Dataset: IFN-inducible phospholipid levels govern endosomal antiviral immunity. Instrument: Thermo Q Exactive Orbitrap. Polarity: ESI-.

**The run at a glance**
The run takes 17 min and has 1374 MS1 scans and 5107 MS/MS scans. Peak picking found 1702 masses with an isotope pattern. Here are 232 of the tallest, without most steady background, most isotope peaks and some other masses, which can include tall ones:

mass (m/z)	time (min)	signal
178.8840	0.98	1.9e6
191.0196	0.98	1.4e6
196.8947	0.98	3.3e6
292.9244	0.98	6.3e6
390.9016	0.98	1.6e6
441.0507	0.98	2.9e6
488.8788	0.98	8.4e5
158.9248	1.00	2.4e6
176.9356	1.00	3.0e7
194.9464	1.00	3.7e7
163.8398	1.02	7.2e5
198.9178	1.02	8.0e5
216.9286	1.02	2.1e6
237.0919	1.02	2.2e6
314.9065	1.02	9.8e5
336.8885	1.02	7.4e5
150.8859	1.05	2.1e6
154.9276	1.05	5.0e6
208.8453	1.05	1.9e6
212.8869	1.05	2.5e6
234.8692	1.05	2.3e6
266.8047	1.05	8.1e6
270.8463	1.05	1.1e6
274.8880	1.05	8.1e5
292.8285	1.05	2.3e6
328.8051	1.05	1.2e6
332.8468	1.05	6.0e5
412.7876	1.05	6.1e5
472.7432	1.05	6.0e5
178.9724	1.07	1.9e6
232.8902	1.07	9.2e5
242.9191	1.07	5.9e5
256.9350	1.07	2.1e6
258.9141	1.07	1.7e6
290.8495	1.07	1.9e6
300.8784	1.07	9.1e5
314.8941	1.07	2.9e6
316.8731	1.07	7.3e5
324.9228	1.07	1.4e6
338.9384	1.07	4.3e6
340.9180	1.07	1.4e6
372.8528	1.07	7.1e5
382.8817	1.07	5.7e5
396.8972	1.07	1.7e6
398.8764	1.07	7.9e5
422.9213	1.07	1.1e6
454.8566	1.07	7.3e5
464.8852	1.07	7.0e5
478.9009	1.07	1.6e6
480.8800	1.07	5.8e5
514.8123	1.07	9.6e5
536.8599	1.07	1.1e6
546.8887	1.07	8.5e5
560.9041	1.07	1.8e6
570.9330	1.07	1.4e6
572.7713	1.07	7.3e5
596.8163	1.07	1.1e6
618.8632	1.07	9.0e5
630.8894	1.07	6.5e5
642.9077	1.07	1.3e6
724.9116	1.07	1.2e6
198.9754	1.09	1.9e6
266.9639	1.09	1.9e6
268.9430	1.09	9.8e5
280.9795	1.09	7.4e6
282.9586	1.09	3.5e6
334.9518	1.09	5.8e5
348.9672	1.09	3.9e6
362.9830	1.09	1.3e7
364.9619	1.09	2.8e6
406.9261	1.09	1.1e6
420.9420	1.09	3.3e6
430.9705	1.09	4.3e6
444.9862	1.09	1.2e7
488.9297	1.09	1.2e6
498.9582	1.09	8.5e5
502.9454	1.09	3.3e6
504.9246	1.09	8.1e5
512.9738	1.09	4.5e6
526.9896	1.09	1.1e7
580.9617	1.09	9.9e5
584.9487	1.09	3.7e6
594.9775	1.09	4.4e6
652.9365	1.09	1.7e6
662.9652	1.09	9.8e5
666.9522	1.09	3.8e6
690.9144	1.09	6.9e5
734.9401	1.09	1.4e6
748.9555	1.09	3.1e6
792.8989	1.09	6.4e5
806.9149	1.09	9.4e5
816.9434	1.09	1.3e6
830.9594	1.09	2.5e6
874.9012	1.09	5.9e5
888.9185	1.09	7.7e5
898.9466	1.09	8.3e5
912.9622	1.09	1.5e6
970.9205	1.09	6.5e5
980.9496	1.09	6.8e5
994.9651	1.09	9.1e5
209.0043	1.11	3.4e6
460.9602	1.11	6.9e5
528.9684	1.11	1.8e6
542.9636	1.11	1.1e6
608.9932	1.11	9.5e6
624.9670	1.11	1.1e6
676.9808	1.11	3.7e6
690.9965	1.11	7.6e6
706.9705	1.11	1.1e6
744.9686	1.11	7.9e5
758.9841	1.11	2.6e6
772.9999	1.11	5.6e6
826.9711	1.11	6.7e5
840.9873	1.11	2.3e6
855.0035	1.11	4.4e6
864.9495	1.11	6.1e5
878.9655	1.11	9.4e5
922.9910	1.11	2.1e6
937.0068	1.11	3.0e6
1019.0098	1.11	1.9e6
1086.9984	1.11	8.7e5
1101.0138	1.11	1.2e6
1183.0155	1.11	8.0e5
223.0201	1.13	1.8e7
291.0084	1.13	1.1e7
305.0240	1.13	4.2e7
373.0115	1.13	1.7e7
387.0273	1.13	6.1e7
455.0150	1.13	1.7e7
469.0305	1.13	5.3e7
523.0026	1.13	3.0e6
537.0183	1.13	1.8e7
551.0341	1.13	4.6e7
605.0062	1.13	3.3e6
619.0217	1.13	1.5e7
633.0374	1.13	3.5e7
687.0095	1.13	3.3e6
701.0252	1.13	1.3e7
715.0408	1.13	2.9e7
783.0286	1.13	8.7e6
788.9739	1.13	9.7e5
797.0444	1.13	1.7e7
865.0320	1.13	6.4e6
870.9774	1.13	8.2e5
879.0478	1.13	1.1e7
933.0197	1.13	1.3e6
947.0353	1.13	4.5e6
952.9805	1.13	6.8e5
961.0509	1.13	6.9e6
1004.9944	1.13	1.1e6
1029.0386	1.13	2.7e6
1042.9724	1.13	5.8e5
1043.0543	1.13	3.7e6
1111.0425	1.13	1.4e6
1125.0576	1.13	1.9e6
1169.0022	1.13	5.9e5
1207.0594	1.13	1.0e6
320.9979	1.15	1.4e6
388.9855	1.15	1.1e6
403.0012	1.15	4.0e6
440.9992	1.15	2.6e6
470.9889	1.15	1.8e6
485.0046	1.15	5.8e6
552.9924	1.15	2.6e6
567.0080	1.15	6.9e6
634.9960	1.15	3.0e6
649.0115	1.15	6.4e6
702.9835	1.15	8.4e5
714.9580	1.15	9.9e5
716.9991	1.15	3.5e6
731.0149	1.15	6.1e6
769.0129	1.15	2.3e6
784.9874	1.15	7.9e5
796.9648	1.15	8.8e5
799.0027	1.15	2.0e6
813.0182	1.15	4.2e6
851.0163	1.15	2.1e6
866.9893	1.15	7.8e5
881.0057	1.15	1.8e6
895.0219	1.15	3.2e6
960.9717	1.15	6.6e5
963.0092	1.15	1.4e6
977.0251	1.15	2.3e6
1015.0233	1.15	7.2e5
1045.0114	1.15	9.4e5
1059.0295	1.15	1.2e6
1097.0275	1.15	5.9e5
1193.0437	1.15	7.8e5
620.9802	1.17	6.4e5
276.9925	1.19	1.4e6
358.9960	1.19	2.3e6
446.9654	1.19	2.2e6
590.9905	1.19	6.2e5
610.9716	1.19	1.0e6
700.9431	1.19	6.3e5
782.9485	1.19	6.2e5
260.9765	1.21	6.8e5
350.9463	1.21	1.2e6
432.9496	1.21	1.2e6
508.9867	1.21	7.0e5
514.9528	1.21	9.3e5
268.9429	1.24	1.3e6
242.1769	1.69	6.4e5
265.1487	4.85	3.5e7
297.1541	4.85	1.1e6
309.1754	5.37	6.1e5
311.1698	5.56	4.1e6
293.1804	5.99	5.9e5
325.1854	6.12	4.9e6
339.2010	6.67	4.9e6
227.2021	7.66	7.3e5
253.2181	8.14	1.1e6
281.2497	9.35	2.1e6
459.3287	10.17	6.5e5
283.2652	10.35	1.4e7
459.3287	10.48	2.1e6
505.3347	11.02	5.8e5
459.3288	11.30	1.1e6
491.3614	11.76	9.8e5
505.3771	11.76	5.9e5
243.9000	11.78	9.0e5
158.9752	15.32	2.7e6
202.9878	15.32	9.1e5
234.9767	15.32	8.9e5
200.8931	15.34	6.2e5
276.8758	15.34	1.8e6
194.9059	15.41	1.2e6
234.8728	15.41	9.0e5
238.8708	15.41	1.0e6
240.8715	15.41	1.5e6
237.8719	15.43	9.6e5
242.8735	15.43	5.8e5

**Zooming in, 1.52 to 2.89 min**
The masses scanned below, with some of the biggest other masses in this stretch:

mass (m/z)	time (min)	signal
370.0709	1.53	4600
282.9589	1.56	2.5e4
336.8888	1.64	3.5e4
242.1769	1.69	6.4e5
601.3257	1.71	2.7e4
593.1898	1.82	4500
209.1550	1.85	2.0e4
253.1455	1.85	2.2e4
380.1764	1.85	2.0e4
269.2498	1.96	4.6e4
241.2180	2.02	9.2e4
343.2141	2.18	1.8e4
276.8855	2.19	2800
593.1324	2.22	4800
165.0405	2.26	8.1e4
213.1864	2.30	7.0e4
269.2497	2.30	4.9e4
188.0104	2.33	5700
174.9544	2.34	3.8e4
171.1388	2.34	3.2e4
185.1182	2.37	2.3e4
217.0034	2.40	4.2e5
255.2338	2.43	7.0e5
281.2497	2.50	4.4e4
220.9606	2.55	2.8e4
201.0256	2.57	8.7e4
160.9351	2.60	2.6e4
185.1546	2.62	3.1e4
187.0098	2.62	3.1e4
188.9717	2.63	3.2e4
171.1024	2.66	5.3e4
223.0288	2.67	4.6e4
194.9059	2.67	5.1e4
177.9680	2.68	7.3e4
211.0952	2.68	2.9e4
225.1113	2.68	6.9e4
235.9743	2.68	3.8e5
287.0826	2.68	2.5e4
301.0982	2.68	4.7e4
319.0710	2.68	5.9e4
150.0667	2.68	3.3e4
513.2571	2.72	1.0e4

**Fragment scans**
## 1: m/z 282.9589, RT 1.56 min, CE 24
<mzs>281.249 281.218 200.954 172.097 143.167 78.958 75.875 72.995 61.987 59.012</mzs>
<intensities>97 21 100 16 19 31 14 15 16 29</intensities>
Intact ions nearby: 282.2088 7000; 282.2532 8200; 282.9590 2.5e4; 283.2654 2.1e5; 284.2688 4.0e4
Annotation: Reads as inorganic or metal-containing ion. A better scan would help confirm this. Estimated probability 0.78. The spectrum may be mixed.

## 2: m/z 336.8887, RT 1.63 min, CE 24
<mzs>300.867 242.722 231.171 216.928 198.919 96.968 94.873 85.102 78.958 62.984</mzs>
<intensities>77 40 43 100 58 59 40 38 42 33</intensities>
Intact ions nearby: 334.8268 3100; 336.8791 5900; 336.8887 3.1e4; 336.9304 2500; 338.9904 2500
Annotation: Reads as inorganic or metal-containing ion. Estimated probability 0.80.

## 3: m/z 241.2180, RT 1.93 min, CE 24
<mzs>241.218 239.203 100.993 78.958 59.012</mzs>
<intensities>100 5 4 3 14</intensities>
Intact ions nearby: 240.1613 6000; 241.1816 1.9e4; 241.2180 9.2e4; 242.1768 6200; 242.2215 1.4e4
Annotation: Composition C15H29O2-; not identified further. Estimated probability 0.90.
Ranked candidates for C15H30O2 [M-H]-:
  Tridecyl acetate, CCCCCCCCCCCCCOC(C)=O (0.05)
  2,4,6,8-tetramethylundecanoic acid, CCCC(C)CC(C)CC(C)CC(C)C(=O)O (0.05)
  tridecan-5-yl acetate, CCCCCCCCC(CCCC)OC(C)=O (0.03)
  something else (0.87)
Peak formulas, by exact mass:
  241.218 C15H29O2- (precursor)
  59.012 C2H3O2- loss of C13H26

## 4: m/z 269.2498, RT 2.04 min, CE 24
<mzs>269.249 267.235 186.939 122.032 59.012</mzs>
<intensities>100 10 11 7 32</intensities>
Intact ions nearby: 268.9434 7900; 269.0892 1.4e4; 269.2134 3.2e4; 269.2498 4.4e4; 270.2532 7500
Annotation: Likely formula C17H34O2 ([M-H]-, ion C17H33O2-). Estimated probability 0.96.
Ranked candidates for C17H34O2 [M-H]-:
  17-hydroxyheptadecanal, O=CCCCCCCCCCCCCCCCCO (0.11)
  heptadec-4-ene-1,2-diol, CCCCCCCCCCCCC=CCC(O)CO (0.06)
  something else (0.83)
Peak formulas, by exact mass:
  269.249 C17H33O2- (precursor)
  59.012 C2H3O2-

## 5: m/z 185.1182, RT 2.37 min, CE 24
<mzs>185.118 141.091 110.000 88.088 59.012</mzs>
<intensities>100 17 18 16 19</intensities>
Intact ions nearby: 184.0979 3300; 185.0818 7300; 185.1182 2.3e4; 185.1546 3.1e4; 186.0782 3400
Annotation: Ion formula probably C10H17O3-. The spectrum may be mixed.

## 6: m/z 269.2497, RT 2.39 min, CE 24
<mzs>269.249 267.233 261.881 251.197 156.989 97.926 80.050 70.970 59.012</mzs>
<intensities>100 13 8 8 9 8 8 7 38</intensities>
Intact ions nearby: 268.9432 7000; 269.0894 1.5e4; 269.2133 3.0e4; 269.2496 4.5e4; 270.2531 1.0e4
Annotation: Ion formula probably C17H33O2-. A better scan would help confirm this. The spectrum may be mixed.

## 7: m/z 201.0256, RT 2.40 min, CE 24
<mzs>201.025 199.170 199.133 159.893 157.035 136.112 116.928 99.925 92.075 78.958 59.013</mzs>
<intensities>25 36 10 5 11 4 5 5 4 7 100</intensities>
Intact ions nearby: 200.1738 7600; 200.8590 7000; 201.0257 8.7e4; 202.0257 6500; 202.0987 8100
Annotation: Mass differences fit CO2 to 157.035.

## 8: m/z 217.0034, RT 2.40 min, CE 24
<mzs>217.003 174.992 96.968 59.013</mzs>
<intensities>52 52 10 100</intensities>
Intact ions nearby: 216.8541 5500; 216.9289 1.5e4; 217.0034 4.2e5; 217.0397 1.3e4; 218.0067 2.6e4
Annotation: Formula candidates: C4H11O6P2- 0.73. Top candidate: [M-H]- of C4H12O6P2. Under C4H11O6P2-: peaks explained: 174.992 C2H9O5P2-, 59.013 C2H3O2-. Mass differences fit C2H2O to 174.992.

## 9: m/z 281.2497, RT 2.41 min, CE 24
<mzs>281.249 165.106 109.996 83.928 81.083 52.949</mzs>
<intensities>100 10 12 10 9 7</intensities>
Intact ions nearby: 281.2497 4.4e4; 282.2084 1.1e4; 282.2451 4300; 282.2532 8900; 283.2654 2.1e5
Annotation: Composition C18H33O2-; not identified further. A better scan would help confirm this.

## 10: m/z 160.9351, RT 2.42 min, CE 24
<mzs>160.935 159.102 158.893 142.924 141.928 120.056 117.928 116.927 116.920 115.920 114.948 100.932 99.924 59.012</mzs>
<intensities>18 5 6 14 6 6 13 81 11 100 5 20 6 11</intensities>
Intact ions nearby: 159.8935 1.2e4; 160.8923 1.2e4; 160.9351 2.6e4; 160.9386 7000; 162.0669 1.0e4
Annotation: Reads as inorganic or metal-containing ion. Estimated probability 0.80. The spectrum may be mixed.

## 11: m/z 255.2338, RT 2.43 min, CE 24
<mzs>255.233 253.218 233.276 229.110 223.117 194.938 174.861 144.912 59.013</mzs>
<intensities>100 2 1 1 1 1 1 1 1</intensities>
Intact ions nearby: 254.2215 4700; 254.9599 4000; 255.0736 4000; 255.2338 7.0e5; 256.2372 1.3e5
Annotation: Ion formula probably C16H31O2-.

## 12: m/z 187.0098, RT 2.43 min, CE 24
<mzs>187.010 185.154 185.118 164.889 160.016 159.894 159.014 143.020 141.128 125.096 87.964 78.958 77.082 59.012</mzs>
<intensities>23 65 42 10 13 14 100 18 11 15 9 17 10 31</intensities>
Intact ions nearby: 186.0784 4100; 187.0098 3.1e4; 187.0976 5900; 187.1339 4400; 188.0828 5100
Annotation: Mass differences fit CO to 159.014, CO2 to 143.020.

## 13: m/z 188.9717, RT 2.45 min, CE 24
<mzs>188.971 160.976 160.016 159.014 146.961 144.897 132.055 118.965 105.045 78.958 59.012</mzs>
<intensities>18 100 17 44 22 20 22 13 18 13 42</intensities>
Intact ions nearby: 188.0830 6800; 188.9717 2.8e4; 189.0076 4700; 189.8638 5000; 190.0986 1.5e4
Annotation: Mass differences fit CO to 160.976, C2H2O to 146.961.

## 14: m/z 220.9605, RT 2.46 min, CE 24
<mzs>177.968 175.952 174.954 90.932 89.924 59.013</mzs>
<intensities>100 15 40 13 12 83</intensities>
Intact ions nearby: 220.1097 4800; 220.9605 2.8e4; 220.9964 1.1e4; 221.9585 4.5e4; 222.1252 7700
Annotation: Reads as inorganic or metal-containing ion. Estimated probability 0.80.

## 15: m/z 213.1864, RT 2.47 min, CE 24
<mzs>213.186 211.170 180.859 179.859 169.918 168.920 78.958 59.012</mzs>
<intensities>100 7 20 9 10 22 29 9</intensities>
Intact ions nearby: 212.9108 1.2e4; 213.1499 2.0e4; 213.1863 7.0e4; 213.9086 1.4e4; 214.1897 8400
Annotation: Ion formula probably C13H25O2-. A better scan would help confirm this. The spectrum may be mixed.

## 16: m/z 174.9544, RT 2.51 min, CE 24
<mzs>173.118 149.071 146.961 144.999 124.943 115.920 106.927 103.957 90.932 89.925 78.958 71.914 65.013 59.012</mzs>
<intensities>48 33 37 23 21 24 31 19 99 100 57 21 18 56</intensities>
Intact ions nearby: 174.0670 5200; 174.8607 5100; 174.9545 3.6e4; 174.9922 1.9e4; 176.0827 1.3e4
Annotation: Reads as inorganic or metal-containing ion. Estimated probability 0.80. The spectrum may be mixed.

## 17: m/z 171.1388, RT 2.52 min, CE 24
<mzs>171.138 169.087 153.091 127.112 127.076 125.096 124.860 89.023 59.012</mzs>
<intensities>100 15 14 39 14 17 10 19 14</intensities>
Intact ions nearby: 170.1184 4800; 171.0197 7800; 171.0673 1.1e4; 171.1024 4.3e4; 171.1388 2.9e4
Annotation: Composition C10H19O2-; not identified further. A better scan would help confirm this. The spectrum may be mixed.

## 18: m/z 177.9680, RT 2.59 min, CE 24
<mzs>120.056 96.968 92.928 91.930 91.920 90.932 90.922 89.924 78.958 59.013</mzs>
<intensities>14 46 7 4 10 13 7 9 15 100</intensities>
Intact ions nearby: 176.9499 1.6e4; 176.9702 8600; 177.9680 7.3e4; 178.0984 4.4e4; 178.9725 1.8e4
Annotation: Reads as inorganic or metal-containing ion. Estimated probability 0.80.

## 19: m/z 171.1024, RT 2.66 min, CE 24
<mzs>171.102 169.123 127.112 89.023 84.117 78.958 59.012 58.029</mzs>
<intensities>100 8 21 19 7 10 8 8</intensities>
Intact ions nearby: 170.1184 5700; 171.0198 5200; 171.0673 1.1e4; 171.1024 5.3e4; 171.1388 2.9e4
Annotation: Ion formula probably C9H15O3-. A better scan would help confirm this. The spectrum may be mixed.

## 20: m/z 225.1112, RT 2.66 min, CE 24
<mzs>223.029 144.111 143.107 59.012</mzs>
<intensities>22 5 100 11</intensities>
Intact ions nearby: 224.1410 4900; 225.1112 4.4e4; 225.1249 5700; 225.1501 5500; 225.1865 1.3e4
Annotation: Formula candidates: C12H17O4- 0.28.

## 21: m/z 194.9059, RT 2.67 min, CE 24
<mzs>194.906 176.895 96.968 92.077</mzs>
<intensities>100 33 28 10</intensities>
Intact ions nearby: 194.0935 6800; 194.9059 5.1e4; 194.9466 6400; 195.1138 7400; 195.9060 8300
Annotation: Reads as inorganic or metal-containing ion. A better scan would help confirm this. Estimated probability 0.78.

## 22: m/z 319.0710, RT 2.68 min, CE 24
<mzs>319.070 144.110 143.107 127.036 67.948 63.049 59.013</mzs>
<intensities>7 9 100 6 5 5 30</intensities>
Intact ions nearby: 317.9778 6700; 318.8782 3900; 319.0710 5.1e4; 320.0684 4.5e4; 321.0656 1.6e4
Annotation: Formula candidates: C11H16N2O7P- 0.35.

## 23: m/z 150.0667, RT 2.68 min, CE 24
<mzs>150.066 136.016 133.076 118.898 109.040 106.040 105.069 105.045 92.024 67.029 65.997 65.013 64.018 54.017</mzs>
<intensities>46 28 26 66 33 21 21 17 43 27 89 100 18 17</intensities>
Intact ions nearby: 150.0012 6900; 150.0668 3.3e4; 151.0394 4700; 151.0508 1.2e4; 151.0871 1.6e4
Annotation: Mass differences fit CH3NO to 105.045.

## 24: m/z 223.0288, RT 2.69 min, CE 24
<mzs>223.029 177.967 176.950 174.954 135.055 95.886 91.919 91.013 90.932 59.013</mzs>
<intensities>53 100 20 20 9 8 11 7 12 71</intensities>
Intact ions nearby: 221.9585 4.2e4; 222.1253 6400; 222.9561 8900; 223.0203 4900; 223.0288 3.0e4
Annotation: Reads as inorganic or metal-containing ion. Estimated probability 0.80. The spectrum may be mixed.

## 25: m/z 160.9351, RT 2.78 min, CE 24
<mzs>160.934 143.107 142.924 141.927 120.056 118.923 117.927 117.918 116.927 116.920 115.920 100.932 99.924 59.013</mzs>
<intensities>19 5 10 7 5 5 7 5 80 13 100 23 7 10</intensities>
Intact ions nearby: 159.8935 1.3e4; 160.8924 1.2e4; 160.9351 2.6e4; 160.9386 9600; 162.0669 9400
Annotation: Reads as inorganic or metal-containing ion. Estimated probability 0.80. The spectrum may be mixed.

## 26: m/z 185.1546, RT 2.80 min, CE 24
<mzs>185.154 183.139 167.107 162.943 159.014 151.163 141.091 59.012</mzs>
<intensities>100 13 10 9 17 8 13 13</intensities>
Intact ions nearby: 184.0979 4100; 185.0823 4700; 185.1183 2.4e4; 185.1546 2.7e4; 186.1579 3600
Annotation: Composition C11H21O2-; not identified further. A better scan would help confirm this. The spectrum may be mixed.

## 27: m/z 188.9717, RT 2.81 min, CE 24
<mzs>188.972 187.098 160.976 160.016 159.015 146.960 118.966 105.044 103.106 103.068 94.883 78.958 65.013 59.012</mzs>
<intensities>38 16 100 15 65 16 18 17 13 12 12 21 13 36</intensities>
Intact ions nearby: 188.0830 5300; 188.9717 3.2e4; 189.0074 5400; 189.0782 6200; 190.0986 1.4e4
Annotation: Mass differences fit CO to 160.976, C2H2O to 146.960.

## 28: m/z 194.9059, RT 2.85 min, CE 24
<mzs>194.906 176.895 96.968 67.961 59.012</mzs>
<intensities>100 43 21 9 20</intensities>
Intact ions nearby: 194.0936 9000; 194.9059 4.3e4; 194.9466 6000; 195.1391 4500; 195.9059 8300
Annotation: Reads as inorganic or metal-containing ion. Estimated probability 0.65.

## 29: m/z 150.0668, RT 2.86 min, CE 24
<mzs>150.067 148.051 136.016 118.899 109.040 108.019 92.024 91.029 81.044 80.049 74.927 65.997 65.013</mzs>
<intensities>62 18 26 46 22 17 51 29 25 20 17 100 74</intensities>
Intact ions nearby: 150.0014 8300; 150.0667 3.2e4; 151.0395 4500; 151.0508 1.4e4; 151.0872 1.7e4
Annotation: Mass differences fit C3H6 to 108.019.

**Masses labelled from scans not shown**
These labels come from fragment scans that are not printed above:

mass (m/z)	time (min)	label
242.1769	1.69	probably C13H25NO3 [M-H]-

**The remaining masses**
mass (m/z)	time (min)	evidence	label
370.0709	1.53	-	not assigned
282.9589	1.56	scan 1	probably an inorganic or metal-containing ion
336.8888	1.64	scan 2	probably an inorganic or metal-containing ion
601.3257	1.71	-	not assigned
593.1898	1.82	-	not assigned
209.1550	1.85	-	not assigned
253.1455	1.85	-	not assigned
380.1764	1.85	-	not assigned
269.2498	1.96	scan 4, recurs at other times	probably C17H34O2 [M-H]- (perhaps background, or a peak's tail)
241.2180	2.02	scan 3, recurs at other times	C15H29O2- (perhaps background, or a peak's tail)
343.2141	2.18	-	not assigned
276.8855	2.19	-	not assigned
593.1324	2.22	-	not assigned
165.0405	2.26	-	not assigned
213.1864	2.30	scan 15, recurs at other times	tentatively C13H25O2- (the spectrum may be mixed) (perhaps background, or a peak's tail)
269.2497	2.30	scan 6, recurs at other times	tentatively C17H33O2- (the spectrum may be mixed) (perhaps background, or a peak's tail)
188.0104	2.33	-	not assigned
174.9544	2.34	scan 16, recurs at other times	probably an inorganic or metal-containing ion (perhaps background, or a peak's tail)
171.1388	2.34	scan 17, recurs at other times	probably C10H19O2- (the spectrum may be mixed) (perhaps background, or a peak's tail)
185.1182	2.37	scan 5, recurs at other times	tentatively C10H17O3- (the spectrum may be mixed) (perhaps background, or a peak's tail)
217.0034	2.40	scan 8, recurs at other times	not assigned (perhaps background, or a peak's tail)
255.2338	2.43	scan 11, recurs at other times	tentatively C16H31O2- (perhaps background, or a peak's tail)
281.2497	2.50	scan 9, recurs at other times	probably C18H33O2- (perhaps background, or a peak's tail)
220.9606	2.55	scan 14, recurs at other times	probably an inorganic or metal-containing ion (perhaps background, or a peak's tail)
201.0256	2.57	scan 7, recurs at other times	not assigned (perhaps background, or a peak's tail)
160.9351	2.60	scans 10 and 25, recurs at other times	probably an inorganic or metal-containing ion (perhaps background, or a peak's tail)
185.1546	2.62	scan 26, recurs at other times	probably C11H21O2- (the spectrum may be mixed) (perhaps background, or a peak's tail)
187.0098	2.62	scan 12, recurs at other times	not assigned (perhaps background, or a peak's tail)
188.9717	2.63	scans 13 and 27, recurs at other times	not assigned (perhaps background, or a peak's tail)
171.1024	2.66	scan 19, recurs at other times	tentatively C9H15O3- (the spectrum may be mixed) (perhaps background, or a peak's tail)
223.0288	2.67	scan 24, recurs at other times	probably an inorganic or metal-containing ion (perhaps background, or a peak's tail)
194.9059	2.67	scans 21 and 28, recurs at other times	probably an inorganic or metal-containing ion (perhaps background, or a peak's tail)
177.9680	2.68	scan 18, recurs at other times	probably an inorganic or metal-containing ion (perhaps background, or a peak's tail)
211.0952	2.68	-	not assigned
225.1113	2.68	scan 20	not assigned
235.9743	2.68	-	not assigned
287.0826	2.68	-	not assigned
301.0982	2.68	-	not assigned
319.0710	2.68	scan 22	not assigned
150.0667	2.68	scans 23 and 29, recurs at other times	not assigned (perhaps background, or a peak's tail)
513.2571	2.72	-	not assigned